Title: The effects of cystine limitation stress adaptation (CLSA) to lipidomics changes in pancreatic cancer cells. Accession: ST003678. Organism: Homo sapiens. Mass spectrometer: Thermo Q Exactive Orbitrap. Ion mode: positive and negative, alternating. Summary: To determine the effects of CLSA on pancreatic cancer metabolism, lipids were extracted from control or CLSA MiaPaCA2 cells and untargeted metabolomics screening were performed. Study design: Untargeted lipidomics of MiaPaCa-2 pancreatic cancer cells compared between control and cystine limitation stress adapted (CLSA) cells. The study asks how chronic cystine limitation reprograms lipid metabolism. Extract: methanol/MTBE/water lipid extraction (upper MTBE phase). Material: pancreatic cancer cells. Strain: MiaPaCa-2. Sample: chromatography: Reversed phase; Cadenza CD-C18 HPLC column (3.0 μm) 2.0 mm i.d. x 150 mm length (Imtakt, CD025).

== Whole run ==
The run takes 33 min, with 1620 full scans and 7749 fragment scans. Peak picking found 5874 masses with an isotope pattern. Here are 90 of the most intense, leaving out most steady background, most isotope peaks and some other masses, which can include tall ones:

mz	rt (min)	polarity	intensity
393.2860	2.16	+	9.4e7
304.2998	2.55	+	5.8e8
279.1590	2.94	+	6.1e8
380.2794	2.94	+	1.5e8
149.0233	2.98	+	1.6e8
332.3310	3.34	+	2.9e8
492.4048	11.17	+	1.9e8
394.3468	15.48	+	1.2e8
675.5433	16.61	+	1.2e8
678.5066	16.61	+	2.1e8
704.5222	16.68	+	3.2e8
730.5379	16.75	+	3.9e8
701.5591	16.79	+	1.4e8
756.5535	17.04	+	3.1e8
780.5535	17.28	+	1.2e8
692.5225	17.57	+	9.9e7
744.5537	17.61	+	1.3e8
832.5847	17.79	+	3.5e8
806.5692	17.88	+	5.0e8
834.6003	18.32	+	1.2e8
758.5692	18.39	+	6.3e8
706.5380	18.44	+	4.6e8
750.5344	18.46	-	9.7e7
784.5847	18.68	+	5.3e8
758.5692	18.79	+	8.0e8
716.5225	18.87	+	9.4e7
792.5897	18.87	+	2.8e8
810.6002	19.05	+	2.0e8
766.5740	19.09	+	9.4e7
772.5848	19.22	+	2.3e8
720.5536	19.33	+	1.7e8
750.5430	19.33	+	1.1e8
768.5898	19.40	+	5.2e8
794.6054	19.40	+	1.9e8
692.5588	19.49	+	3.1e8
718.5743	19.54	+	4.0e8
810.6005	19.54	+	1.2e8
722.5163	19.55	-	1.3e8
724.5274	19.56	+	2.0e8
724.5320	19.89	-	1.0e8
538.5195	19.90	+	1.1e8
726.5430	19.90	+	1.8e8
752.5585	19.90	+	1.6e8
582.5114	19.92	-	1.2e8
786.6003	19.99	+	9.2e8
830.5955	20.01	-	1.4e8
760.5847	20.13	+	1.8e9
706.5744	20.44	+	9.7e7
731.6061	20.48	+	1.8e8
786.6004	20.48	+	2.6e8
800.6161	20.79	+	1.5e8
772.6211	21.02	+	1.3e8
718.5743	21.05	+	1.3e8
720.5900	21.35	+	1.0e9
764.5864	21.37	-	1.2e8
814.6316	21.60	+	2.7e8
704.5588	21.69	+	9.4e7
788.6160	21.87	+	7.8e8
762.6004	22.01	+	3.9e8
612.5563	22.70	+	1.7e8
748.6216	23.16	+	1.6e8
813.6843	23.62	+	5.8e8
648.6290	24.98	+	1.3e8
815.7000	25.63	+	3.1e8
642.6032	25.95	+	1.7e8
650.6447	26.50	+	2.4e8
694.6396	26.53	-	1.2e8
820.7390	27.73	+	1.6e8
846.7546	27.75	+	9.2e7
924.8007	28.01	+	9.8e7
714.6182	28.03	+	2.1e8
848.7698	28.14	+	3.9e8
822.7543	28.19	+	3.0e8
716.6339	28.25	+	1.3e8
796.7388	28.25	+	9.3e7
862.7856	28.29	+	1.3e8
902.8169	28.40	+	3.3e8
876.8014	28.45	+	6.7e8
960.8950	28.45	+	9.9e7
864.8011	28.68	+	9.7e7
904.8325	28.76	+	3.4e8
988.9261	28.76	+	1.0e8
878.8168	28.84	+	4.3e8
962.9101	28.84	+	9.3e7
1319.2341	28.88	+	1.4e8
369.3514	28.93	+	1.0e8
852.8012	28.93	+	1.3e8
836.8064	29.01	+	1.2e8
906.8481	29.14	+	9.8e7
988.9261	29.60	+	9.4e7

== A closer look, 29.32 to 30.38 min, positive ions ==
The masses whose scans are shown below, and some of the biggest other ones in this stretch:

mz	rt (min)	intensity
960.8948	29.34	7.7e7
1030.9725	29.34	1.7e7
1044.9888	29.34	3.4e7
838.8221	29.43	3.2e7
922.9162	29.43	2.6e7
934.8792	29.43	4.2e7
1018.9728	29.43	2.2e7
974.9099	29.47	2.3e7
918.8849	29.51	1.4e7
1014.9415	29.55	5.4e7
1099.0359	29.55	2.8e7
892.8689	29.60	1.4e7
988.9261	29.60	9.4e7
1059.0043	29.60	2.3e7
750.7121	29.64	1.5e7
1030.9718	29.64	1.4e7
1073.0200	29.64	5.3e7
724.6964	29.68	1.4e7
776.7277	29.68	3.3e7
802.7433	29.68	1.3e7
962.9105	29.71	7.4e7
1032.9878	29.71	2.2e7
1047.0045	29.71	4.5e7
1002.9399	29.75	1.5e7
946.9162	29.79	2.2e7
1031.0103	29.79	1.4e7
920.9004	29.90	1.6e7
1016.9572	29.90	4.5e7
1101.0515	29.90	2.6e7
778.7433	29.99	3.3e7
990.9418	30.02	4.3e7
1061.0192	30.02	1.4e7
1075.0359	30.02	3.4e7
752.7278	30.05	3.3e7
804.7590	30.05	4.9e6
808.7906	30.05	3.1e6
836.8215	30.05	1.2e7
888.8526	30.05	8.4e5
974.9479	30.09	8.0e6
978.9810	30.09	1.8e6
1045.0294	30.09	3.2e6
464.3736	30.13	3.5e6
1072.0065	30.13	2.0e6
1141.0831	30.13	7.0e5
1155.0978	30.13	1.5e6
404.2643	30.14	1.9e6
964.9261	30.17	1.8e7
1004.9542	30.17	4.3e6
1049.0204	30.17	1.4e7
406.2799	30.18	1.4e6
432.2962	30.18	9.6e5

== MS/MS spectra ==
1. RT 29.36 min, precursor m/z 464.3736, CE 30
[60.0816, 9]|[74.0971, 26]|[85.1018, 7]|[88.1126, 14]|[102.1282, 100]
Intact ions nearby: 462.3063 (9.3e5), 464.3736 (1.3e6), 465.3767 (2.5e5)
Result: Formula only (level 4): ion C28H50NO4+; adduct uncertain.
Peaks:
  60.0816 C3H10N+
  74.0971 C4H12N+
  85.1018 C6H13+
  88.1126 C5H14N+
  102.1282 C6H16N+

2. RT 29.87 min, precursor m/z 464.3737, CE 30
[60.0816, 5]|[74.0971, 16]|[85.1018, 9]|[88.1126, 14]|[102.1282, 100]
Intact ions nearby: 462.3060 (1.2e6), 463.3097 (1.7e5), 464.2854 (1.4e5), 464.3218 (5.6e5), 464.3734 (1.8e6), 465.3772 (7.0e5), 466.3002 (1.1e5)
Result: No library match. Formula candidates: C28H50NO4+, score 0.89. Assuming C28H50NO4+: peaks explained: 102.1282 C6H16N+, 88.1126 C5H14N+, 85.1018 C6H13+, 74.0971 C4H12N+, 60.0816 C3H10N+.

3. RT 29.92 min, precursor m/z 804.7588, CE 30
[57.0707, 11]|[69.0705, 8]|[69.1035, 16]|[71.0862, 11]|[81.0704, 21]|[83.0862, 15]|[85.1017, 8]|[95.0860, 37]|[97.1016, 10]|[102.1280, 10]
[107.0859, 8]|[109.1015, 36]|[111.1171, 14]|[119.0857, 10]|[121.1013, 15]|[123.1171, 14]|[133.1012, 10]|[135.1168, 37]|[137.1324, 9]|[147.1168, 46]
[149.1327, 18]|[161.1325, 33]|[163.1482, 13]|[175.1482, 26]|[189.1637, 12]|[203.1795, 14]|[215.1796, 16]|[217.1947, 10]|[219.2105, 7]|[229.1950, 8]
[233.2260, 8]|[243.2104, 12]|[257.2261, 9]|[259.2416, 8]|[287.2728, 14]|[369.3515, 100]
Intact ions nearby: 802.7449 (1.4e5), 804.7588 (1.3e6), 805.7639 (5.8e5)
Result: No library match. Formula: undetermined. Fragments with one fitting formula: 163.1482 C12H19+, 161.1325 C12H17+, 149.1327 C11H17+, 147.1168 C11H15+, 137.1324 C10H17+, 135.1168 C10H15+, 133.1012 C10H13+, 123.1171 C9H15+, 121.1013 C9H13+, 119.0857 C9H11+, 111.1171 C8H15+, 109.1015 C8H13+, 107.0859 C8H11+, 102.1280 C6H16N+, 97.1016 C7H13+, 95.0860 C7H11+, 85.1017 C6H13+, 83.0862 C6H11+, 81.0704 C6H9+, 71.0862 C5H11+, 69.0705 C5H9+.

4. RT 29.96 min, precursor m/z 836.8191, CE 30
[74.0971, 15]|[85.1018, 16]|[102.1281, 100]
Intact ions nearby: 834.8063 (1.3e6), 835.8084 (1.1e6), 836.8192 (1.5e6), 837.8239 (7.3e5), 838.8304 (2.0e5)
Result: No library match. Formula: undetermined. Fragments with one fitting formula: 102.1281 C6H16N+, 85.1018 C6H13+, 74.0971 C4H12N+.

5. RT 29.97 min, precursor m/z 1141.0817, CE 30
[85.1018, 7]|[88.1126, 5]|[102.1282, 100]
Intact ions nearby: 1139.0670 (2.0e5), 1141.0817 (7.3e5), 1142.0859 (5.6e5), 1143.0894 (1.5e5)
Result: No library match. Formula: undetermined. Fragments with one fitting formula: 102.1282 C6H16N+, 85.1018 C6H13+.

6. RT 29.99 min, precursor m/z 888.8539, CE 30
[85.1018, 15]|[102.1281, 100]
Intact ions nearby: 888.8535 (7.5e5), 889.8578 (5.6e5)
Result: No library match. Formula: undetermined. Fragments with one fitting formula: 102.1281 C6H16N+, 85.1018 C6H13+.

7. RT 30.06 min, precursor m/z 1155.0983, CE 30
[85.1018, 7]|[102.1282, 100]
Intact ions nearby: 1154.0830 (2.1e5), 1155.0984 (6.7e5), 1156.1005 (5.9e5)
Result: Best ion formula, uncertain: C75H144NO6+. This scan alone may not settle the call. Confidence 0.78.
Peaks:
  85.1018 C6H13+

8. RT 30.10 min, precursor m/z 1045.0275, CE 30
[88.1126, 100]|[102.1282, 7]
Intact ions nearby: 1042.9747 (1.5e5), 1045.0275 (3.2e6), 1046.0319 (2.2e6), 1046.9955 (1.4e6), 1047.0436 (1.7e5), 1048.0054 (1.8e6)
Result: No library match. Formula: undetermined. Fragments with one fitting formula: 102.1282 C6H16N+, 88.1126 C5H14N+.

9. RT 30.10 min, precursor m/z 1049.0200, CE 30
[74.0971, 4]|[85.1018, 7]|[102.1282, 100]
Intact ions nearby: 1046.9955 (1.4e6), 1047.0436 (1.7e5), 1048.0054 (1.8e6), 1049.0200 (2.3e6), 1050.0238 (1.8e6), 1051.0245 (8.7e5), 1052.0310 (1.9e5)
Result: Best ion formula, uncertain: C67H134NO6+. Confidence 0.51.
Peaks:
  85.1018 C6H13+

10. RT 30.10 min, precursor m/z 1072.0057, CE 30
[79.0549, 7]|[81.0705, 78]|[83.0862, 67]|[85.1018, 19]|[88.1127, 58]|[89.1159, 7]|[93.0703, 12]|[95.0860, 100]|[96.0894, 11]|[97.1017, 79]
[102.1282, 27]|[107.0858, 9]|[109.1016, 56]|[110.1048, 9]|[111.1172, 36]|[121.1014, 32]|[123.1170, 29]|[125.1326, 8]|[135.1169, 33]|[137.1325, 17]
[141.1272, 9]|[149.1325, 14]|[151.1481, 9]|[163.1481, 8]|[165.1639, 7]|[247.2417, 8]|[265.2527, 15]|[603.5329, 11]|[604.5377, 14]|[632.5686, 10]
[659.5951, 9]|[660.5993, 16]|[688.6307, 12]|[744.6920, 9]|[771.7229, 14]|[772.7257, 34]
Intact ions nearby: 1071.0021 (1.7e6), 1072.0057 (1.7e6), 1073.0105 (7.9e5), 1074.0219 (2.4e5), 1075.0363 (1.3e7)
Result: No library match. Formula: undetermined. Fragments with one fitting formula: 165.1639 C12H21+, 163.1481 C12H19+, 151.1481 C11H19+, 149.1325 C11H17+, 137.1325 C10H17+, 135.1169 C10H15+, 125.1326 C9H17+, 123.1170 C9H15+, 121.1014 C9H13+, 111.1172 C8H15+, 109.1016 C8H13+, 107.0858 C8H11+, 102.1282 C6H16N+, 97.1017 C7H13+, 95.0860 C7H11+, 93.0703 C7H9+, 88.1127 C5H14N+, 85.1018 C6H13+, 83.0862 C6H11+, 81.0705 C6H9+, 79.0549 C6H7+.

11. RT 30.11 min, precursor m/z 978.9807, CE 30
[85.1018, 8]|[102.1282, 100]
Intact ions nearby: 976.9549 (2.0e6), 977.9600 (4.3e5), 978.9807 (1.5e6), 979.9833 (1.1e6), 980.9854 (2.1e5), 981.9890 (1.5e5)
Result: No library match. Formula: undetermined. Fragments with one fitting formula: 102.1282 C6H16N+, 85.1018 C6H13+.

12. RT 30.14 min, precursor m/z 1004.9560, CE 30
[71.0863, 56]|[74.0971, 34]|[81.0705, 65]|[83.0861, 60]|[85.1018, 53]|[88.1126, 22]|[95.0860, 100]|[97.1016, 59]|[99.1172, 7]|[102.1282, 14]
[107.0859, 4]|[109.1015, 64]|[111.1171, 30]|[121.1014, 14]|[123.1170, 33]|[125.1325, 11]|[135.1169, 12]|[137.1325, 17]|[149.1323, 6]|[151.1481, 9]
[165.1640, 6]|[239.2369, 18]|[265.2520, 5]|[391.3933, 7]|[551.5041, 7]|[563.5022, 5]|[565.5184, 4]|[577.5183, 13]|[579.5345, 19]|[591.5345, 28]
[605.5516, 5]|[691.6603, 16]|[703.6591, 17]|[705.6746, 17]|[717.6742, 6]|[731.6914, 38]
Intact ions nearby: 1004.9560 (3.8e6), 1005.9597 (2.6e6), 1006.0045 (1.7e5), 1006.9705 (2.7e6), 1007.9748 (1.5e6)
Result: The ion is C64H126NO6+. Confidence 0.96. Class: Glycerolipids. This scan alone may not settle the call.
Peaks:
  71.0863 C5H11+
  81.0705 C6H9+
  83.0861 C6H11+
  85.1018 C6H13+
  95.0860 C7H11+
  97.1016 C7H13+
  99.1172 C7H15+
  107.0859 C8H11+
  109.1015 C8H13+
  111.1171 C8H15+
  121.1014 C9H13+
  123.1170 C9H15+
  125.1325 C9H17+
  135.1169 C10H15+
  137.1325 C10H17+
  149.1323 C11H17+
  151.1481 C11H19+
  165.1640 C12H21+
  239.2369 C16H31O+
  265.2520 C18H33O+
  391.3933 C27H51O+
  563.5022 C36H67O4+
  565.5184 C36H69O4+
  577.5183 C37H69O4+
  579.5345 C37H71O4+
  591.5345 C38H71O4+
  605.5516 C39H73O4+
  691.6603 C45H87O4+
  703.6591 C46H87O4+
  705.6746 C46H89O4+
  717.6742 C47H89O4+
  731.6914 C48H91O4+

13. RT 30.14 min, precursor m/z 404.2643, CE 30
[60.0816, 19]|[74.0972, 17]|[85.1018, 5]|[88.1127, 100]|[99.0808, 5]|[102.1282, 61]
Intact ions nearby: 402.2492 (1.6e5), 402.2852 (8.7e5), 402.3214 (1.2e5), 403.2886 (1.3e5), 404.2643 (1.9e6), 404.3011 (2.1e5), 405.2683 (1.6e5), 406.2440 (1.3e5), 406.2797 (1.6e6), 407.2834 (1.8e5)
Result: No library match. Formula candidates: C20H38NO7+, score 0.89. Assuming C20H38NO7+: fragments: 99.0808 C6H11O+, 85.1018 C6H13+.

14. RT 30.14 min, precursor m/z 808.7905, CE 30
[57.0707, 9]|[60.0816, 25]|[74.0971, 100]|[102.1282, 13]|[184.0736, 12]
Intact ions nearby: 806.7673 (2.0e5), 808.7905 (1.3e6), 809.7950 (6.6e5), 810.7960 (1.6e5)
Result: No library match. Formula: undetermined. Fragments with one fitting formula: 102.1282 C6H16N+, 74.0971 C4H12N+.

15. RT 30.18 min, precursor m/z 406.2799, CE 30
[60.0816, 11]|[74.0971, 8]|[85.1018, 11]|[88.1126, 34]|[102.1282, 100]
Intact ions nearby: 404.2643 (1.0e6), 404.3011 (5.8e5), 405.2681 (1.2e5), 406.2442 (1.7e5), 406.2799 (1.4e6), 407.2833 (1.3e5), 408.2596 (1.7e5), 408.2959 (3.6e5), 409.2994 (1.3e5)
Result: Best ion formula, uncertain: C20H40NO7+. This ion alone may not settle the call. Confidence 0.78.
Peaks:
  60.0816 C3H10N+
  74.0971 C4H12N+
  85.1018 C6H13+
  88.1126 C5H14N+
  102.1282 C6H16N+

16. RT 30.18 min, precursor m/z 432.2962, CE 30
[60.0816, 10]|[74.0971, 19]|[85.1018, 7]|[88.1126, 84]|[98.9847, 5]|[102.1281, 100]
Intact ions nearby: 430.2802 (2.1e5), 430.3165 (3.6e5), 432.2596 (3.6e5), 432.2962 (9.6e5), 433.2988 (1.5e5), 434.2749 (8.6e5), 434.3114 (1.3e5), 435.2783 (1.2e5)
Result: Best ion formula, uncertain: C22H42NO7+. Confidence 0.50.
Peaks:
  85.1018 C6H13+

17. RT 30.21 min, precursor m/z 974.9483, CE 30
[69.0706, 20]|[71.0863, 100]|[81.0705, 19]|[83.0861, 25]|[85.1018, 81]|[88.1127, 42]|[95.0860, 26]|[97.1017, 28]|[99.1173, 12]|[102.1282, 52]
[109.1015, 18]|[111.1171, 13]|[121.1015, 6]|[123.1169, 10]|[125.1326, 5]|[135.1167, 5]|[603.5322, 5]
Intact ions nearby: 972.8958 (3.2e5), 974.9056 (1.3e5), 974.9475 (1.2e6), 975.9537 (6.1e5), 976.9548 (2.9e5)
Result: Best ion formula, uncertain: C63H124NO5+. Confidence 0.69.
Peaks:
  69.0706 C5H9+
  71.0863 C5H11+
  81.0705 C6H9+
  83.0861 C6H11+
  85.1018 C6H13+
  95.0860 C7H11+
  97.1017 C7H13+
  99.1173 C7H15+
  109.1015 C8H13+
  111.1171 C8H15+
  121.1015 C9H13+
  123.1169 C9H15+
  125.1326 C9H17+
  135.1167 C10H15+

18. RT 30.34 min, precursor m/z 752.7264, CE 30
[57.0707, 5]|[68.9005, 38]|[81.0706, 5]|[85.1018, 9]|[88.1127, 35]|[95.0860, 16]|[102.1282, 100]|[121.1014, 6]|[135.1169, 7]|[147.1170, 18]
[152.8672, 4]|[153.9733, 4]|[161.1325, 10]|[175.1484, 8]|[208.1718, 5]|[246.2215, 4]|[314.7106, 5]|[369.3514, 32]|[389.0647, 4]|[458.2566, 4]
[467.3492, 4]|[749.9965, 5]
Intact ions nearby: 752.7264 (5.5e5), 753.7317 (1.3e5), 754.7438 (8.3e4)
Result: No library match. Formula: undetermined. Fragments with one fitting formula: 161.1325 C12H17+, 147.1170 C11H15+, 135.1169 C10H15+, 121.1014 C9H13+, 102.1282 C6H16N+, 95.0860 C7H11+, 88.1127 C5H14N+, 85.1018 C6H13+, 81.0706 C6H9+.

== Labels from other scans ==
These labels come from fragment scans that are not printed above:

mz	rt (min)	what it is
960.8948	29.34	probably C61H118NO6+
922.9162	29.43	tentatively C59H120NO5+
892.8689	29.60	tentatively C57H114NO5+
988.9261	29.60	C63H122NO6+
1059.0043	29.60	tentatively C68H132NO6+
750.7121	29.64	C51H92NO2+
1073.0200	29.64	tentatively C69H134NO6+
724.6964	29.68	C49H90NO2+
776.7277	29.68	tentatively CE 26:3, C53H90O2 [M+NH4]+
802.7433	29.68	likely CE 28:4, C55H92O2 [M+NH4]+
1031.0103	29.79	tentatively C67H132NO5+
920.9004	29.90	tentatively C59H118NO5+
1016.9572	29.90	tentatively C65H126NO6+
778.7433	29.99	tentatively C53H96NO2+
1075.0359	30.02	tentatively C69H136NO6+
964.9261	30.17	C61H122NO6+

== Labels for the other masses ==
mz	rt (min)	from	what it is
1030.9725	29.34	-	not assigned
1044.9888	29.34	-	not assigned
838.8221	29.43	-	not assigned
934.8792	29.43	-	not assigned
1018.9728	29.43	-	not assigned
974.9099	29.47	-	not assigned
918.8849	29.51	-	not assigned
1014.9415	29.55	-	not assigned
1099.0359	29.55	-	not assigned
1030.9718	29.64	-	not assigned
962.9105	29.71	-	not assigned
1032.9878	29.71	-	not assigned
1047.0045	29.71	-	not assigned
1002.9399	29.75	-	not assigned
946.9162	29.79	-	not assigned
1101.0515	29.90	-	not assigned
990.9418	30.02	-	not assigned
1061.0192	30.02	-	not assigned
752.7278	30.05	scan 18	not assigned
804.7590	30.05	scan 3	not assigned
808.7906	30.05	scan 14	not assigned
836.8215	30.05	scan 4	not assigned
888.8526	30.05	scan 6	not assigned
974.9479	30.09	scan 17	tentatively C63H124NO5+
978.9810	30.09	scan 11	not assigned
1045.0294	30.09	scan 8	not assigned
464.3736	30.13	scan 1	C28H50NO4+
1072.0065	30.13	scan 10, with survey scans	probably an isotope peak of 1071.0026
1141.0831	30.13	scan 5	not assigned
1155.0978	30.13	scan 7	tentatively C75H144NO6+
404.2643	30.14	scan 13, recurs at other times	not assigned (perhaps background, or a peak's tail)
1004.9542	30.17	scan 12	probably C64H126NO6+
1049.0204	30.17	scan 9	tentatively C67H134NO6+
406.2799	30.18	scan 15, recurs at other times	tentatively C20H40NO7+ (perhaps background, or a peak's tail)
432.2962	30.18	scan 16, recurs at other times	tentatively C22H42NO7+ (perhaps background, or a peak's tail)